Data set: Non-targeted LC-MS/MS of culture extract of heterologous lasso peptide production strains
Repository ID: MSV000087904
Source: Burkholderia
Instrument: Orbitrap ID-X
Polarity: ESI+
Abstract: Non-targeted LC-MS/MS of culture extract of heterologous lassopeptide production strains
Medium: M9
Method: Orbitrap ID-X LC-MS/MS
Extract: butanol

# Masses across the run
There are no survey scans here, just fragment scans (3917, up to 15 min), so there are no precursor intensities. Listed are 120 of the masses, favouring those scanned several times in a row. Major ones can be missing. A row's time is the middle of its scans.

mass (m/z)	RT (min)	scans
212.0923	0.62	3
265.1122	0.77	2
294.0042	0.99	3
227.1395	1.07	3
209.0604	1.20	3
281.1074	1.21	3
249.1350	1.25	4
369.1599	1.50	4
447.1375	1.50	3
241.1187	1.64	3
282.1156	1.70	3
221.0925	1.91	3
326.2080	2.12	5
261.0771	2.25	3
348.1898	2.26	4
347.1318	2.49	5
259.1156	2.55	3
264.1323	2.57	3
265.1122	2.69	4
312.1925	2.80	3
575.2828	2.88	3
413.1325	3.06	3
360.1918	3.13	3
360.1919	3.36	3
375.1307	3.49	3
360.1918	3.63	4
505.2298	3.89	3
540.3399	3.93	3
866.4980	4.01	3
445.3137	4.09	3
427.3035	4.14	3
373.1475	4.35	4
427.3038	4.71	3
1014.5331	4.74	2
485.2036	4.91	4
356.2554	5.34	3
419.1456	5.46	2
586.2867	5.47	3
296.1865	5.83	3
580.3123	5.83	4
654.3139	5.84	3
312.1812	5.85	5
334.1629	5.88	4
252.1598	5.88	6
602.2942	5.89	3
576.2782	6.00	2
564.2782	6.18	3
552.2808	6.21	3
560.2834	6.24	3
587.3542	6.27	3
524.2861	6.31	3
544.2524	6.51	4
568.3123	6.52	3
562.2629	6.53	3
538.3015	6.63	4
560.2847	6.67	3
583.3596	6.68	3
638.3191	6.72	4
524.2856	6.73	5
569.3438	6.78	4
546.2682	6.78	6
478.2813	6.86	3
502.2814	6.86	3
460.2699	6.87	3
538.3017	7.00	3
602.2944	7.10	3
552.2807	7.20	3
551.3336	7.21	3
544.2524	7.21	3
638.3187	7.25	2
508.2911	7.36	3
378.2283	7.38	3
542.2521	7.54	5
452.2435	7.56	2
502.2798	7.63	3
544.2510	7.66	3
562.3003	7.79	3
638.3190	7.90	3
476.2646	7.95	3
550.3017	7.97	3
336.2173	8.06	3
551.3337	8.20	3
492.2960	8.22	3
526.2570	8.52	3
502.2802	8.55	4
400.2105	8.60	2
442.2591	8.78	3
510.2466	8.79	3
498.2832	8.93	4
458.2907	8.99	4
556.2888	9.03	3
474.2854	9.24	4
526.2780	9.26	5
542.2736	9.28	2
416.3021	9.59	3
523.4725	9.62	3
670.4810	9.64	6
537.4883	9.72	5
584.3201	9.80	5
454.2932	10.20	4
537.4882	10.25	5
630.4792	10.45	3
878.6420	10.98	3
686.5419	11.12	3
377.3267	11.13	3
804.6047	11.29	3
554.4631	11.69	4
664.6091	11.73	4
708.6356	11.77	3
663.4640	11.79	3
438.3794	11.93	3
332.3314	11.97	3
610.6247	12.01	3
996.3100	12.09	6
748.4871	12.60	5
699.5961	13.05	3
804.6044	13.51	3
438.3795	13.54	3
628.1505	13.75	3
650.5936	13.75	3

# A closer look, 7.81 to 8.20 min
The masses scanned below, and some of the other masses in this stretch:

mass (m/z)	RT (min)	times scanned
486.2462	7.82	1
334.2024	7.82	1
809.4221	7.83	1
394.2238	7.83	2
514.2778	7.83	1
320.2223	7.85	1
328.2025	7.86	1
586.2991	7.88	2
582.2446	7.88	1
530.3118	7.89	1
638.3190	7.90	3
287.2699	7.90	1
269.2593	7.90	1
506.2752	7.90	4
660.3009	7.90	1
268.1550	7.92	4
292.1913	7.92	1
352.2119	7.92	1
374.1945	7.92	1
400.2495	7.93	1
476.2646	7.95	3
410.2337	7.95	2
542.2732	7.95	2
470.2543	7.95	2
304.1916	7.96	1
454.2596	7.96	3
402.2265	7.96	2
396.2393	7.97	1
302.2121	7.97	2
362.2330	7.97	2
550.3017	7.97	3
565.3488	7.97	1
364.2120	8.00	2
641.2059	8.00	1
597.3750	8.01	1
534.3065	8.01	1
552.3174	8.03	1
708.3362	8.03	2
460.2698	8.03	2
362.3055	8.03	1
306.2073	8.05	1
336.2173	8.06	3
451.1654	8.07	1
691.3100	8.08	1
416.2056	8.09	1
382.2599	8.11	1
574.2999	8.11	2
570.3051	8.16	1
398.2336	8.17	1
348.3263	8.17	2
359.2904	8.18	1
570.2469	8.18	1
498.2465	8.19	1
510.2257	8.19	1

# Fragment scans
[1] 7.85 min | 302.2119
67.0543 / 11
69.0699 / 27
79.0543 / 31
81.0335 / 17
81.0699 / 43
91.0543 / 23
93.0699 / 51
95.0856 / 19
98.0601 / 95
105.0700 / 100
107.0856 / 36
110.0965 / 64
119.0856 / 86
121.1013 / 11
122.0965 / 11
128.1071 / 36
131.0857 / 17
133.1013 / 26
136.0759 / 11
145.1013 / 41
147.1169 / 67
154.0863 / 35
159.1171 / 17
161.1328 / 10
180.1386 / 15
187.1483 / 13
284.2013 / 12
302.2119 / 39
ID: Ion formula C19H28NO2+; adduct and structure open.
Peaks:
  m/z 67.0543 C5H7+
  m/z 69.0699 C5H9+
  m/z 79.0543 C6H7+
  m/z 81.0335 C5H5O+
  m/z 81.0699 C6H9+
  m/z 91.0543 C7H7+
  m/z 93.0699 C7H9+
  m/z 95.0856 C7H11+
  m/z 98.0601 C5H8NO+
  m/z 105.0700 C8H9+ (loss of C11H19NO2)
  m/z 107.0856 C8H11+ (loss of C11H17NO2)
  m/z 110.0965 C7H12N+ (loss of C12H16O2)
  m/z 119.0856 C9H11+ (loss of C10H17NO2)
  m/z 121.1013 C9H13+ (loss of C10H15NO2)
  m/z 122.0965 C8H12N+ (loss of C11H16O2)
  m/z 128.1071 C7H14NO+ (loss of C12H14O)
  m/z 131.0857 C10H11+ (loss of C9H17NO2)
  m/z 133.1013 C10H13+ (loss of C9H15NO2)
  m/z 136.0759 C8H10NO+ (loss of C11H18O)
  m/z 145.1013 C11H13+ (loss of C8H15NO2)
  m/z 147.1169 C11H15+ (loss of C8H13NO2)
  m/z 154.0863 C8H12NO2+ (loss of C11H16)
  m/z 159.1171 C12H15+ (loss of C7H13NO2)
  m/z 161.1328 C12H17+ (loss of C7H11NO2)
  m/z 180.1386 C11H18NO+ (loss of C8H10O)
  m/z 187.1483 C14H19+ (loss of C5H9NO2)
  m/z 284.2013 C19H26NO+ (loss of H2O)
  m/z 302.2119 C19H28NO2+ (precursor)

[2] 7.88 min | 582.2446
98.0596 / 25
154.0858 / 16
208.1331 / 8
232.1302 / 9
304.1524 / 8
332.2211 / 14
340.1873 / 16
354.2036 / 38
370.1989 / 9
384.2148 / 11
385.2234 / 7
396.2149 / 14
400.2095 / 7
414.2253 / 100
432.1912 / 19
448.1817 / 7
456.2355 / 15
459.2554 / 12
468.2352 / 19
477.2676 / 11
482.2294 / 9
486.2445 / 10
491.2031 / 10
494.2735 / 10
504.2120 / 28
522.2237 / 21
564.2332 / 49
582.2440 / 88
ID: Likely formula C27H42ClNO9 ([M+Na]+, ion C27H42ClNNaO9+). Likely class: Fatty Acyls.
Peaks:
  m/z 98.0596 C5H8NO+
  m/z 154.0858 C8H12NO2+
  m/z 208.1331 C12H18NO2+
  m/z 232.1302 C12H19NNaO2+
  m/z 304.1524 C15H23NNaO4+
  m/z 332.2211 C20H30NO3+
  m/z 385.2234 C20H33O7+ (loss of C7H9ClNNaO2)
  m/z 432.1912 C22H32ClNNaO4+ (loss of C5H10O5)
  m/z 459.2554 C21H40NaO9+ (loss of C6H2ClN)
  m/z 477.2676 C24H40NNaO7+•
  m/z 504.2120 C25H36ClNNaO6+ (loss of C2H6O3)
  m/z 522.2237 C25H38ClNNaO7+ (loss of C2H4O2)
  m/z 564.2332 C27H40ClNNaO8+ (loss of H2O)
  m/z 582.2440 C27H42ClNNaO9+ (precursor)

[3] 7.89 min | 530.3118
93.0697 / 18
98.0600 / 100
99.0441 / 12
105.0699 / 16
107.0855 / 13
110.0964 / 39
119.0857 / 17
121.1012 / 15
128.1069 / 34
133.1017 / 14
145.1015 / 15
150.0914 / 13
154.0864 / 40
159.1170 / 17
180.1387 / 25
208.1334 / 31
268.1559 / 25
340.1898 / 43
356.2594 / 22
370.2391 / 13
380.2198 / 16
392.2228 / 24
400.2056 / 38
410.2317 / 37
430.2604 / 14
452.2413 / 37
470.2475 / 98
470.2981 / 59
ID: Fragments with one fitting formula: 159.1170 C12H15+, 154.0864 C8H12NO2+, 150.0914 C9H12NO+, 145.1015 C11H13+, 133.1017 C10H13+, 128.1069 C7H14NO+, 121.1012 C9H13+, 119.0857 C9H11+, 110.0964 C7H12N+, 107.0855 C8H11+, 105.0699 C8H9+, 99.0441 C5H7O2+, 98.0600 C5H8NO+, 93.0697 C7H9+. No confident formula. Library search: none.

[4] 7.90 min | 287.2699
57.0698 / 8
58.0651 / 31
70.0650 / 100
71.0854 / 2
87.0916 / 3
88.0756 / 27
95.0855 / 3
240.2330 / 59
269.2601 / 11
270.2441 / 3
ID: Likely formula C16H34N2O2 ([M+H]+, ion C16H35N2O2+).
Peaks:
  m/z 57.0698 C4H9+
  m/z 58.0651 C3H8N+
  m/z 70.0650 C4H8N+
  m/z 88.0756 C4H10NO+ (loss of C12H25NO)
  m/z 240.2330 C15H30NO+ (loss of CH5NO)

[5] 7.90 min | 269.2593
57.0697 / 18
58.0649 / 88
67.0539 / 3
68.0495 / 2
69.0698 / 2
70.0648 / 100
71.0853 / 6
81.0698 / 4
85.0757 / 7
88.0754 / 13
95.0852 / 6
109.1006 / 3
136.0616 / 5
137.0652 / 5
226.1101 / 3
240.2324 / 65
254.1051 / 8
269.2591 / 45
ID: Elutes with scan 4, and together they fit one molecule, C16H34N2O2, as [M+H]+ there and [M+H-H2O]+ here. So this ion is probably C16H33N2O+.
Peaks:
  m/z 57.0697 C4H9+
  m/z 58.0649 C3H8N+
  m/z 70.0648 C4H8N+ (loss of C12H25NO)
  m/z 71.0853 C5H11+ (loss of C11H22N2O)
  m/z 85.0757 C4H9N2+ (loss of C12H24O)
  m/z 88.0754 C4H10NO+ (loss of C12H23N)
  m/z 95.0852 C7H11+ (loss of C9H22N2O)
  m/z 240.2324 C15H30NO+ (loss of CH3N)
  m/z 269.2591 C16H33N2O+ (precursor)

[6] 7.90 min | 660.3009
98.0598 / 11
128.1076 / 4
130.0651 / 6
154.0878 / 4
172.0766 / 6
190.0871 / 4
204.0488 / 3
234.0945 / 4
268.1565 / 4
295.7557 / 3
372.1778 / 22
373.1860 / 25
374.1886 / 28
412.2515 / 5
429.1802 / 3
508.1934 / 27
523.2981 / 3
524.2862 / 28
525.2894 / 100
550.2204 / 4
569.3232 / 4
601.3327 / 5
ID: Likely formula C33H43N5O8 ([M+Na]+, ion C33H43N5NaO8+). This ion alone may not settle the call.
Peaks:
  m/z 98.0598 C5H8NO+
  m/z 130.0651 C9H8N+
  m/z 172.0766 C11H10NO+
  m/z 234.0945 C7H17NNaO6+
  m/z 268.1565 C15H18N5+
  m/z 412.2515 C17H35N5NaO5+
  m/z 508.1934 C26H31NNaO8+ (loss of C7H12N4)

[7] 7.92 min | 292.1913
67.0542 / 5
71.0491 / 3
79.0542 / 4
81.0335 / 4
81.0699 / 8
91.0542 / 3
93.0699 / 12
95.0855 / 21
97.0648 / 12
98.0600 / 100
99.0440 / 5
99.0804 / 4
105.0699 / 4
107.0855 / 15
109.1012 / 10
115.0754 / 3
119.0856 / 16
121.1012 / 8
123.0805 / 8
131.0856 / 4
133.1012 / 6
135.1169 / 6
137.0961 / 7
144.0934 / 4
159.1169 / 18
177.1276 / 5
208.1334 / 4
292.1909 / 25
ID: Ion formula C17H26NO3+; adduct and structure open.
Peaks:
  m/z 67.0542 C5H7+
  m/z 79.0542 C6H7+
  m/z 81.0699 C6H9+
  m/z 93.0699 C7H9+ (loss of C10H17NO3)
  m/z 95.0855 C7H11+ (loss of C10H15NO3)
  m/z 97.0648 C6H9O+ (loss of C11H17NO2)
  m/z 98.0600 C5H8NO+ (loss of C12H18O2)
  m/z 99.0440 C5H7O2+ (loss of C12H19NO)
  m/z 99.0804 C6H11O+ (loss of C11H15NO2)
  m/z 105.0699 C8H9+ (loss of C9H17NO3)
  m/z 107.0855 C8H11+ (loss of C9H15NO3)
  m/z 109.1012 C8H13+ (loss of C9H13NO3)
  m/z 119.0856 C9H11+ (loss of C8H15NO3)
  m/z 121.1012 C9H13+ (loss of C8H13NO3)
  m/z 123.0805 C8H11O+ (loss of C9H15NO2)
  m/z 131.0856 C10H11+ (loss of C7H15NO3)
  m/z 133.1012 C10H13+ (loss of C7H13NO3)
  m/z 135.1169 C10H15+ (loss of C7H11NO3)
  m/z 137.0961 C9H13O+ (loss of C8H13NO2)
  m/z 159.1169 C12H15+ (loss of C5H11NO3)
  m/z 177.1276 C12H17O+ (loss of C5H9NO2)
  m/z 292.1909 C17H26NO3+ (precursor)

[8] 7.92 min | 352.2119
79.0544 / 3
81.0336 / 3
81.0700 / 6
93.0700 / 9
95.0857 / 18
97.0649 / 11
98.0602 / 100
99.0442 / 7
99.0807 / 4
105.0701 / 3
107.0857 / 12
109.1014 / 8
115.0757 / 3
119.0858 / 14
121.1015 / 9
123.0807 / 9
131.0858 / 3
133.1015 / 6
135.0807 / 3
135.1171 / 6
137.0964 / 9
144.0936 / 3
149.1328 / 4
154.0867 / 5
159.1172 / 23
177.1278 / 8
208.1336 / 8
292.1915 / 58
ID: Tentatively CC(=O)OC(C)C=CC(=O)NC1CC(C)C(CC=C(C)C=O)OC1C or a related isomer (C19H29NO5, [M+H]+).
Peaks:
  m/z 81.0700 C6H9+
  m/z 93.0700 C7H9+
  m/z 95.0857 C7H11+
  m/z 97.0649 C6H9O+
  m/z 98.0602 C5H8NO+
  m/z 99.0442 C5H7O2+
  m/z 107.0857 C8H11+
  m/z 109.1014 C8H13+
  m/z 119.0858 C9H11+
  m/z 121.1015 C9H13+
  m/z 123.0807 C8H11O+
  m/z 133.1015 C10H13+
  m/z 135.1171 C10H15+
  m/z 137.0964 C9H13O+
  m/z 154.0867 C8H12NO2+ (loss of C11H18O3)
  m/z 159.1172 C12H15+ (loss of C7H15NO5)
  m/z 177.1278 C12H17O+ (loss of C7H13NO4)
  m/z 208.1336 C12H18NO2+ (loss of C7H12O3)
  m/z 292.1915 C17H26NO3+ (loss of C2H4O2)
Ranked candidates for C19H29NO5 [M+H]+:
  CC(=O)OC(C)C=CC(=O)NC1CC(C)C(CC=C(C)C=O)OC1C (0.35)
  not listed (0.65)

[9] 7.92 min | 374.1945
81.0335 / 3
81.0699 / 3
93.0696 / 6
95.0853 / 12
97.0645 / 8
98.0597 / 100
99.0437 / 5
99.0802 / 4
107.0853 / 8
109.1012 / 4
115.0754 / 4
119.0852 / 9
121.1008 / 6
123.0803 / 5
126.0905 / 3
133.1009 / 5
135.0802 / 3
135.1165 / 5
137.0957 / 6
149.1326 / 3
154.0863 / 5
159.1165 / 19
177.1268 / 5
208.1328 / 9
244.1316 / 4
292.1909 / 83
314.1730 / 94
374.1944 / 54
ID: Appears at about the same time as scan 8, and together they fit one molecule, C19H29NO5, as [M+H]+ there and [M+Na]+ here. Tentatively CC(=O)OC(C)C=CC(=O)NC1CC(C)C(CC=C(C)C=O)OC1C or a related isomer (C19H29NO5, [M+Na]+).
Peaks:
  m/z 93.0696 C7H9+
  m/z 95.0853 C7H11+
  m/z 97.0645 C6H9O+
  m/z 98.0597 C5H8NO+
  m/z 99.0437 C5H7O2+
  m/z 107.0853 C8H11+
  m/z 109.1012 C8H13+
  m/z 119.0852 C9H11+
  m/z 121.1008 C9H13+
  m/z 123.0803 C8H11O+
  m/z 133.1009 C10H13+
  m/z 135.1165 C10H15+
  m/z 137.0957 C9H13O+
  m/z 154.0863 C8H12NO2+
  m/z 159.1165 C12H15+
  m/z 177.1268 C12H17O+ (loss of C7H12NNaO4)
  m/z 208.1328 C12H18NO2+ (loss of C7H11NaO3)
  m/z 292.1909 C17H26NO3+ (loss of C2H3NaO2)
  m/z 314.1730 C17H25NNaO3+ (loss of C2H4O2)
  m/z 374.1944 C19H29NNaO5+ (precursor)
Ranked candidates for C19H29NO5 [M+Na]+:
  CC(=O)OC(C)C=CC(=O)NC1CC(C)C(CC=C(C)C=O)OC1C (0.38)
  not listed (0.62)

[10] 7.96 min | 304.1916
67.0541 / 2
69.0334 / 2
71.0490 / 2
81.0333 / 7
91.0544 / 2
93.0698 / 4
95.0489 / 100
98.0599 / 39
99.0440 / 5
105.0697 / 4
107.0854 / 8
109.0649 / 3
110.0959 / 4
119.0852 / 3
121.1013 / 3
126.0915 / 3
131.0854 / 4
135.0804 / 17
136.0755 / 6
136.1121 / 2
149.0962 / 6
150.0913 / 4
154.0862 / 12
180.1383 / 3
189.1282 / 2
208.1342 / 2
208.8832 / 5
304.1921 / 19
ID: Ion formula C18H26NO3+; adduct and structure open.
Peaks:
  m/z 81.0333 C5H5O+
  m/z 93.0698 C7H9+
  m/z 95.0489 C6H7O+
  m/z 98.0599 C5H8NO+
  m/z 99.0440 C5H7O2+
  m/z 107.0854 C8H11+ (loss of C10H15NO3)
  m/z 110.0959 C7H12N+ (loss of C11H14O3)
  m/z 135.0804 C9H11O+ (loss of C9H15NO2)
  m/z 136.0755 C8H10NO+ (loss of C10H16O2)
  m/z 149.0962 C10H13O+ (loss of C8H13NO2)
  m/z 154.0862 C8H12NO2+ (loss of C10H14O)
  m/z 304.1921 C18H26NO3+ (precursor)

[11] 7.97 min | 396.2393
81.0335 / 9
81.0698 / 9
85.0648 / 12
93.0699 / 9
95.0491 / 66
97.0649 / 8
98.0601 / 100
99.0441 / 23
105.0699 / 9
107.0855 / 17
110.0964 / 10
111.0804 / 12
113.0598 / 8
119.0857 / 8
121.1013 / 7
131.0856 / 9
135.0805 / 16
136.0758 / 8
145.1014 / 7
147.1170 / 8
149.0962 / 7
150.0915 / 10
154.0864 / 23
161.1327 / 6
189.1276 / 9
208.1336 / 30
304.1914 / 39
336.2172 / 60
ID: Likely formula C21H33NO6 ([M+H]+, ion C21H34NO6+).
Peaks:
  m/z 81.0335 C5H5O+
  m/z 81.0698 C6H9+
  m/z 85.0648 C5H9O+
  m/z 93.0699 C7H9+
  m/z 95.0491 C6H7O+
  m/z 97.0649 C6H9O+
  m/z 98.0601 C5H8NO+
  m/z 99.0441 C5H7O2+
  m/z 105.0699 C8H9+
  m/z 107.0855 C8H11+
  m/z 110.0964 C7H12N+
  m/z 111.0804 C7H11O+
  m/z 113.0598 C6H9O2+
  m/z 119.0857 C9H11+
  m/z 121.1013 C9H13+
  m/z 131.0856 C10H11+
  m/z 135.0805 C9H11O+
  m/z 136.0758 C8H10NO+
  m/z 145.1014 C11H13+
  m/z 147.1170 C11H15+
  m/z 149.0962 C10H13O+
  m/z 150.0915 C9H12NO+
  m/z 154.0864 C8H12NO2+
  m/z 161.1327 C12H17+
  m/z 189.1276 C13H17O+
  m/z 208.1336 C12H18NO2+ (loss of C9H16O4)
  m/z 304.1914 C18H26NO3+ (loss of C3H8O3)
  m/z 336.2172 C19H30NO4+ (loss of C2H4O2)

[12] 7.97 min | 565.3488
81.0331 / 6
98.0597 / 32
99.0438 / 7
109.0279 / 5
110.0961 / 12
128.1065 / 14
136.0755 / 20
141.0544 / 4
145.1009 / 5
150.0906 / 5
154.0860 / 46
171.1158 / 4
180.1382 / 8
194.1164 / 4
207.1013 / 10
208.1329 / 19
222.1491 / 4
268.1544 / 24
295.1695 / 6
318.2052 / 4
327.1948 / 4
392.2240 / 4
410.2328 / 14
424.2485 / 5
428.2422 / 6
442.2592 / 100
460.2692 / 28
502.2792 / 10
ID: Likely formula C30H45NO8 ([M+NH4]+, ion C30H49N2O8+).
Peaks:
  m/z 81.0331 C5H5O+
  m/z 98.0597 C5H8NO+
  m/z 99.0438 C5H7O2+
  m/z 109.0279 C6H5O2+
  m/z 110.0961 C7H12N+
  m/z 128.1065 C7H14NO+
  m/z 136.0755 C8H10NO+
  m/z 141.0544 C7H9O3+
  m/z 145.1009 C11H13+
  m/z 150.0906 C9H12NO+
  m/z 154.0860 C8H12NO2+
  m/z 171.1158 C13H15+
  m/z 180.1382 C11H18NO+
  m/z 207.1013 C12H15O3+
  m/z 208.1329 C12H18NO2+
  m/z 268.1544 C14H22NO4+
  m/z 295.1695 C20H23O2+
  m/z 318.2052 C19H28NO3+
  m/z 327.1948 C21H27O3+
  m/z 460.2692 C26H38NO6+ (loss of C4H11NO2)
  m/z 502.2792 C28H40NO7+
Ranked candidates for C30H45NO8 [M+NH4]+:
  CC(C=CC1CC2(CO2)CC(CC(=O)O)O1)=CCC1OC(C)C(NC(=O)C=CC(C)OC(=O)C(C)C)CC1C (in silico) (0.09)
  COC(=O)CC1CC2(CO2)C(C)C(C=CC(C)=CCC2OC(C)C(NC(=O)C=CC(C)OC(C)=O)CC2C)O1 (0.06)
  CCC(=O)CC1CC2(CO2)C(O)C(C=CC(C)=CCC2OC(C)C(NC(=O)C=CC(C)OC(C)=O)CC2C)O1 (0.06)
  not listed (0.79)

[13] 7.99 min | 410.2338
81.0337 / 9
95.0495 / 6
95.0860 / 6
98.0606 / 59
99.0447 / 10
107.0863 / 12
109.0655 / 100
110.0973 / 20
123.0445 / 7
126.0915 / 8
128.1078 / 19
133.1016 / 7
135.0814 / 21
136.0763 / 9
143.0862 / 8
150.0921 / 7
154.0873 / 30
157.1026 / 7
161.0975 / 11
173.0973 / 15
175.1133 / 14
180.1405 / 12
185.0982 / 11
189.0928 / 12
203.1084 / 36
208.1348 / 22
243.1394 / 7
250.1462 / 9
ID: Tentative composition C25H32NO4+. This scan alone may not settle the call.
Peaks:
  m/z 81.0337 C5H5O+
  m/z 95.0495 C6H7O+
  m/z 95.0860 C7H11+
  m/z 98.0606 C5H8NO+
  m/z 99.0447 C5H7O2+
  m/z 107.0863 C8H11+
  m/z 109.0655 C7H9O+
  m/z 110.0973 C7H12N+
  m/z 123.0445 C7H7O2+
  m/z 126.0915 C7H12NO+
  m/z 128.1078 C7H14NO+
  m/z 133.1016 C10H13+
  m/z 136.0763 C8H10NO+
  m/z 143.0862 C11H11+
  m/z 150.0921 C9H12NO+

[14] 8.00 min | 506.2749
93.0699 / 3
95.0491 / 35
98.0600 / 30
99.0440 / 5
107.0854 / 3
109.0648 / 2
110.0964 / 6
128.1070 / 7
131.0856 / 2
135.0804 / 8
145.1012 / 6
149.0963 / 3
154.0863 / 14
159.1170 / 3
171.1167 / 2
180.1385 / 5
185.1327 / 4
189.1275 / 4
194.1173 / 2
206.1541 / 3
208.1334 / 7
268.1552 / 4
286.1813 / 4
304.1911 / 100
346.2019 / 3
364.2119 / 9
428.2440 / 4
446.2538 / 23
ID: Likely formula C27H39NO8 ([M+H]+, ion C27H40NO8+).
Peaks:
  m/z 95.0491 C6H7O+
  m/z 98.0600 C5H8NO+
  m/z 99.0440 C5H7O2+
  m/z 110.0964 C7H12N+
  m/z 128.1070 C7H14NO+
  m/z 135.0804 C9H11O+
  m/z 145.1012 C11H13+
  m/z 154.0863 C8H12NO2+
  m/z 180.1385 C11H18NO+
  m/z 189.1275 C13H17O+
  m/z 208.1334 C12H18NO2+
  m/z 268.1552 C14H22NO4+
  m/z 304.1911 C18H26NO3+
  m/z 364.2119 C20H30NO5+ (loss of C7H10O3)
  m/z 446.2538 C25H36NO6+ (loss of C2H4O2)

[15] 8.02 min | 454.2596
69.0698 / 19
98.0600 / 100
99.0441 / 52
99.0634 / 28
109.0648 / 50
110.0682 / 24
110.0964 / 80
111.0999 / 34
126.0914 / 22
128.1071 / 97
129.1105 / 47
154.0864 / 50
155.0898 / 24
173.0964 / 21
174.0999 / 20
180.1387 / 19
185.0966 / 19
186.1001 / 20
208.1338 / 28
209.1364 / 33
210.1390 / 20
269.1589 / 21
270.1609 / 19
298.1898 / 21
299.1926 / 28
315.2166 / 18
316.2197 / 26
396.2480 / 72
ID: Tentative composition C27H36NO5+.
Peaks:
  m/z 69.0698 C5H9+
  m/z 98.0600 C5H8NO+
  m/z 99.0441 C5H7O2+
  m/z 109.0648 C7H9O+
  m/z 110.0964 C7H12N+
  m/z 126.0914 C7H12NO+
  m/z 128.1071 C7H14NO+
  m/z 154.0864 C8H12NO2+
  m/z 173.0964 C12H13O+
  m/z 180.1387 C11H18NO+
  m/z 185.0966 C13H13O+
  m/z 208.1338 C12H18NO2+
  m/z 270.1609 C18H22O2+•
  m/z 315.2166 C17H31O5+ (loss of C10H5N)
  m/z 316.2197 C24H28+•

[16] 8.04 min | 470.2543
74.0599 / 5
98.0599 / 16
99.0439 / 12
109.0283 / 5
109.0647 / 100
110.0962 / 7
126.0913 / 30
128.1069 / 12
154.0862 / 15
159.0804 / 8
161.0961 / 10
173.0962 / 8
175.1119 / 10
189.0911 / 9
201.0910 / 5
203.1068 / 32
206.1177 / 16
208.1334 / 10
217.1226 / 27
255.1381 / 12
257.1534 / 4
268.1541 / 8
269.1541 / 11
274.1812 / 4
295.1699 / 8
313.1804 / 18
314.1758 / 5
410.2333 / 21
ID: Ion formula C27H36NO6+; adduct and structure open.
Peaks:
  m/z 74.0599 C3H8NO+
  m/z 98.0599 C5H8NO+
  m/z 99.0439 C5H7O2+
  m/z 109.0283 C6H5O2+
  m/z 109.0647 C7H9O+
  m/z 110.0962 C7H12N+
  m/z 126.0913 C7H12NO+
  m/z 128.1069 C7H14NO+
  m/z 154.0862 C8H12NO2+
  m/z 159.0804 C11H11O+
  m/z 161.0961 C11H13O+
  m/z 173.0962 C12H13O+
  m/z 175.1119 C12H15O+
  m/z 189.0911 C12H13O2+
  m/z 201.0910 C13H13O2+
  m/z 203.1068 C13H15O2+
  m/z 206.1177 C12H16NO2+
  m/z 208.1334 C12H18NO2+
  m/z 217.1226 C14H17O2+
  m/z 255.1381 C17H19O2+
  m/z 257.1534 C17H21O2+
  m/z 268.1541 C14H22NO4+
  m/z 269.1541 C18H21O2+
  m/z 274.1812 C17H24NO2+ (loss of C10H12O4)
  m/z 295.1699 C20H23O2+ (loss of C7H13NO4)
  m/z 313.1804 C20H25O3+ (loss of C7H11NO3)
  m/z 314.1758 C19H24NO3+ (loss of C8H12O3)
  m/z 410.2333 C25H32NO4+ (loss of C2H4O2)

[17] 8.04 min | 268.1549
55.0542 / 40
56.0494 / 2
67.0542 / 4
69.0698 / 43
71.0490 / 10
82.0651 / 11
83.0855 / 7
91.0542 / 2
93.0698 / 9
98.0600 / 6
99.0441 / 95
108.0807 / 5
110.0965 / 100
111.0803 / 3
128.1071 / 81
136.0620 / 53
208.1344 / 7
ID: Ion formula C14H22NO4+; adduct and structure open. May be an in-source fragment.
Peaks:
  m/z 55.0542 C4H7+
  m/z 69.0698 C5H9+ (loss of C9H13NO4)
  m/z 71.0490 C4H7O+ (loss of C10H15NO3)
  m/z 82.0651 C5H8N+ (loss of C9H14O4)
  m/z 83.0855 C6H11+ (loss of C8H11NO4)
  m/z 93.0698 C7H9+ (loss of C7H13NO4)
  m/z 98.0600 C5H8NO+ (loss of C9H14O3)
  m/z 99.0441 C5H7O2+ (loss of C9H15NO2)
  m/z 108.0807 C7H10N+ (loss of C7H12O4)
  m/z 110.0965 C7H12N+ (loss of C7H10O4)
  m/z 128.1071 C7H14NO+ (loss of C7H8O3)

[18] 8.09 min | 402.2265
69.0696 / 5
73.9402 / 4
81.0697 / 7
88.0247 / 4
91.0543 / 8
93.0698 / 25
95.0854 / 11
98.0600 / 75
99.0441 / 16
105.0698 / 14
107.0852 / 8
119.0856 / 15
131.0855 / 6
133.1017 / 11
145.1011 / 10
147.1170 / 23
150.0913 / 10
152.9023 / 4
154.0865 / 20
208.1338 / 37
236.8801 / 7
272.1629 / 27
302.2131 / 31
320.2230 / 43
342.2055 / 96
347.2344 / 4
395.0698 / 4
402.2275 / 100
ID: Mass differences fit C2H4O2 to 342.2055. Fragments with one fitting formula: 154.0865 C8H12NO2+, 150.0913 C9H12NO+, 147.1170 C11H15+, 145.1011 C11H13+, 133.1017 C10H13+, 131.0855 C10H11+, 119.0856 C9H11+, 107.0852 C8H11+, 105.0698 C8H9+, 99.0441 C5H7O2+, 98.0600 C5H8NO+, 95.0854 C7H11+, 93.0698 C7H9+, 91.0543 C7H7+, 81.0697 C6H9+, 69.0696 C5H9+. Tentative formulas, best first: C23H32NO5+ 0.15. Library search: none.

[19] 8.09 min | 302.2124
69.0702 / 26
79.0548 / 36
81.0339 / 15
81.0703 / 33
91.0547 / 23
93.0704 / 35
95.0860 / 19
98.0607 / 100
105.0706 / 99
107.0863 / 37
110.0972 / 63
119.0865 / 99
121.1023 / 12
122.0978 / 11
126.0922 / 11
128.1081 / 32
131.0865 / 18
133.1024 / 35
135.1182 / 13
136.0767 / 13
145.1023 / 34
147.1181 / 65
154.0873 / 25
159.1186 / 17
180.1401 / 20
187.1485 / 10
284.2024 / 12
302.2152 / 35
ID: Likely formula C19H27NO2 ([M+H]+, ion C19H28NO2+).
Peaks:
  m/z 69.0702 C5H9+
  m/z 79.0548 C6H7+
  m/z 81.0339 C5H5O+
  m/z 81.0703 C6H9+
  m/z 91.0547 C7H7+
  m/z 93.0704 C7H9+
  m/z 95.0860 C7H11+
  m/z 98.0607 C5H8NO+
  m/z 105.0706 C8H9+ (loss of C11H19NO2)
  m/z 107.0863 C8H11+ (loss of C11H17NO2)
  m/z 110.0972 C7H12N+ (loss of C12H16O2)
  m/z 126.0922 C7H12NO+ (loss of C12H16O)
  m/z 187.1485 C14H19+ (loss of C5H9NO2)

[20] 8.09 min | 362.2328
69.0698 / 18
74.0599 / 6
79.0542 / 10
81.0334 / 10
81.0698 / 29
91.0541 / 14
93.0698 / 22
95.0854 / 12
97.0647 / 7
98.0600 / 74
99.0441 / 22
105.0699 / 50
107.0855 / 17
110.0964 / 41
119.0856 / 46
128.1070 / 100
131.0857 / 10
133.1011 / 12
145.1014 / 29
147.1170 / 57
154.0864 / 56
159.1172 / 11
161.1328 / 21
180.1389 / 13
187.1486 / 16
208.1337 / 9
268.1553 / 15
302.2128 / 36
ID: Ion formula C21H32NO4+; adduct and structure open.
Peaks:
  m/z 69.0698 C5H9+
  m/z 74.0599 C3H8NO+
  m/z 79.0542 C6H7+
  m/z 81.0334 C5H5O+
  m/z 81.0698 C6H9+
  m/z 91.0541 C7H7+
  m/z 93.0698 C7H9+
  m/z 95.0854 C7H11+
  m/z 97.0647 C6H9O+
  m/z 98.0600 C5H8NO+
  m/z 99.0441 C5H7O2+
  m/z 105.0699 C8H9+
  m/z 107.0855 C8H11+
  m/z 110.0964 C7H12N+
  m/z 119.0856 C9H11+
  m/z 128.1070 C7H14NO+
  m/z 131.0857 C10H11+
  m/z 133.1011 C10H13+
  m/z 145.1014 C11H13+
  m/z 147.1170 C11H15+
  m/z 154.0864 C8H12NO2+
  m/z 159.1172 C12H15+
  m/z 161.1328 C12H17+
  m/z 180.1389 C11H18NO+ (loss of C10H14O3)
  m/z 187.1486 C14H19+ (loss of C7H13NO4)
  m/z 208.1337 C12H18NO2+ (loss of C9H14O2)
  m/z 268.1553 C14H22NO4+ (loss of C7H10)

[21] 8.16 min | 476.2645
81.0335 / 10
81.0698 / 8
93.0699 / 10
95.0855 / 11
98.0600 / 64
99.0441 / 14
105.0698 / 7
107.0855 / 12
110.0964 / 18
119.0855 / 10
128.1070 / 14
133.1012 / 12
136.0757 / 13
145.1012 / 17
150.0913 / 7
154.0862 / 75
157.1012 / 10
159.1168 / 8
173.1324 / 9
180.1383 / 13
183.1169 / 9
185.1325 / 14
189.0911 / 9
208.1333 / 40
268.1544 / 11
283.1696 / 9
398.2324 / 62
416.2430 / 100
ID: Likely formula C26H37NO7 ([M+H]+, ion C26H38NO7+).
Peaks:
  m/z 81.0335 C5H5O+
  m/z 81.0698 C6H9+
  m/z 93.0699 C7H9+
  m/z 95.0855 C7H11+
  m/z 98.0600 C5H8NO+
  m/z 99.0441 C5H7O2+
  m/z 105.0698 C8H9+
  m/z 107.0855 C8H11+
  m/z 110.0964 C7H12N+
  m/z 119.0855 C9H11+
  m/z 128.1070 C7H14NO+
  m/z 133.1012 C10H13+
  m/z 136.0757 C8H10NO+
  m/z 145.1012 C11H13+
  m/z 150.0913 C9H12NO+
  m/z 154.0862 C8H12NO2+
  m/z 157.1012 C12H13+
  m/z 159.1168 C12H15+
  m/z 173.1324 C13H17+
  m/z 180.1383 C11H18NO+
  m/z 183.1169 C14H15+
  m/z 185.1325 C14H17+
  m/z 189.0911 C12H13O2+
  m/z 208.1333 C12H18NO2+
  m/z 268.1544 C14H22NO4+
  m/z 283.1696 C19H23O2+ (loss of C7H15NO5)
  m/z 398.2324 C24H32NO4+ (loss of C2H6O3)
  m/z 416.2430 C24H34NO5+ (loss of C2H4O2)

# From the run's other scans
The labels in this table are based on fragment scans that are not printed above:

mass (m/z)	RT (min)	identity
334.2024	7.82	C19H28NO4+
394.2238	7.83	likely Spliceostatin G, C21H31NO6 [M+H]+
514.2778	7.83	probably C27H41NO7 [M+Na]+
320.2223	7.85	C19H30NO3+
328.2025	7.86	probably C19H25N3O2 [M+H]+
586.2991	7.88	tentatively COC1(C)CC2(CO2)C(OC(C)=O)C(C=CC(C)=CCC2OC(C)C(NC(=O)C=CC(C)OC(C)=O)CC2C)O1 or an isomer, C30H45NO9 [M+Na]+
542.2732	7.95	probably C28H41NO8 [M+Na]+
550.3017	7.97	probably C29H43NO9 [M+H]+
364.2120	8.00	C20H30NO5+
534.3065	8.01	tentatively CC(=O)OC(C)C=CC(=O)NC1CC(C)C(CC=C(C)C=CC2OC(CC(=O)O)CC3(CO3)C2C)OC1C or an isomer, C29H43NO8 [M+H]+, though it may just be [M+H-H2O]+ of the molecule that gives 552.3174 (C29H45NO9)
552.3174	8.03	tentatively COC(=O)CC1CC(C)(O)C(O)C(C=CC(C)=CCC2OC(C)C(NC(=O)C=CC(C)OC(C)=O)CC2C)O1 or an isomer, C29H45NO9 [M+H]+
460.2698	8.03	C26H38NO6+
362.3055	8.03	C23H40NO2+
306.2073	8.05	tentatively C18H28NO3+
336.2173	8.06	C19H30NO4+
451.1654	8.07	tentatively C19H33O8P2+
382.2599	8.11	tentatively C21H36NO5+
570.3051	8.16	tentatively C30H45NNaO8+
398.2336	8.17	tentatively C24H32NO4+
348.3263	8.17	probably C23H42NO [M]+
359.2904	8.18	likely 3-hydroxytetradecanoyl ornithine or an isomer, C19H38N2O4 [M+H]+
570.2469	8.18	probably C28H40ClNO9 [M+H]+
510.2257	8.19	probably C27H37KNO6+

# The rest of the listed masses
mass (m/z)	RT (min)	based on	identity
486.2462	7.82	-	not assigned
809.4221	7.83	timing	probably [2M+Na]+ of the molecule that gives 394.2238 (likely Spliceostatin G)
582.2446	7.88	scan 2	probably C27H42ClNO9 [M+Na]+
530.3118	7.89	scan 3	not assigned
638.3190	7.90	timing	probably [M+H]+ of the molecule that gives 660.3009 (C33H43N5O8)
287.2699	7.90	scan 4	probably C16H34N2O2 [M+H]+
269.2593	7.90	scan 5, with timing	probably [M+H-H2O]+ of the molecule that gives 287.2699 (C16H34N2O2)
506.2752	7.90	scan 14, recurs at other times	probably C27H39NO8 [M+H]+ (perhaps background, or a peak's tail)
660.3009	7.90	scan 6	probably C33H43N5O8 [M+Na]+
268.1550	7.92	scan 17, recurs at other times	C14H22NO4+ (perhaps background, or a peak's tail)
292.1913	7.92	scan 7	C17H26NO3+
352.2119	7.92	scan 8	tentatively CC(=O)OC(C)C=CC(=O)NC1CC(C)C(CC=C(C)C=O)OC1C or an isomer, C19H29NO5 [M+H]+
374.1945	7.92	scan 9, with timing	probably [M+Na]+ of the molecule that gives 352.2119 (tentatively CC(=O)OC(C)C=CC(=O)NC1CC(C)C(CC=C(C)C=O)OC1C or an isomer)
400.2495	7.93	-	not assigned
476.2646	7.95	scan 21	probably C26H37NO7 [M+H]+
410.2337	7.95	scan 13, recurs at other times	tentatively C25H32NO4+ (perhaps background, or a peak's tail)
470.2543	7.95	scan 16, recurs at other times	C27H36NO6+ (perhaps background, or a peak's tail)
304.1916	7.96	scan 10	C18H26NO3+
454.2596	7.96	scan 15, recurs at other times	tentatively C27H36NO5+ (perhaps background, or a peak's tail)
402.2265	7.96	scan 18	not assigned
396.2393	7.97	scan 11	probably C21H33NO6 [M+H]+
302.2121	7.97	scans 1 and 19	probably C19H27NO2 [M+H]+
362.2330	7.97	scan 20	C21H32NO4+
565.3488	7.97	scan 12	probably C30H45NO8 [M+NH4]+
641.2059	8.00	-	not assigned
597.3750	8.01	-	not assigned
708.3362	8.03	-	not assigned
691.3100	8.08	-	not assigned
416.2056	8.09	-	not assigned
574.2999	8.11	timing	probably [M+Na]+ of the molecule that gives 552.3174 (C29H45NO9)
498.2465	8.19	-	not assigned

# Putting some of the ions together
- At 7.83 min, 2 masses probably come from one molecule, likely Spliceostatin G (C21H31NO6): 394.2238 [M+H]+ and 809.4221 [2M+Na]+.
- At 7.90 min, 2 masses probably come from one molecule, C16H34N2O2: 287.2699 [M+H]+ and 269.2593 [M+H-H2O]+.
- At 7.90 min, 2 masses probably come from one molecule, C33H43N5O8: 660.3009 [M+Na]+ and 638.3190 [M+H]+.
- At 7.92 min, 2 masses probably come from one molecule, tentatively CC(=O)OC(C)C=CC(=O)NC1CC(C)C(CC=C(C)C=O)OC1C or an isomer (C19H29NO5): 352.2119 [M+H]+ and 374.1945 [M+Na]+.
- At 8.03 min, 2 masses probably come from one molecule, tentatively COC(=O)CC1CC(C)(O)C(O)C(C=CC(C)=CCC2OC(C)C(NC(=O)C=CC(C)OC(C)=O)CC2C)O1 or an isomer (C29H45NO9): 552.3174 [M+H]+ and 574.2999 [M+Na]+.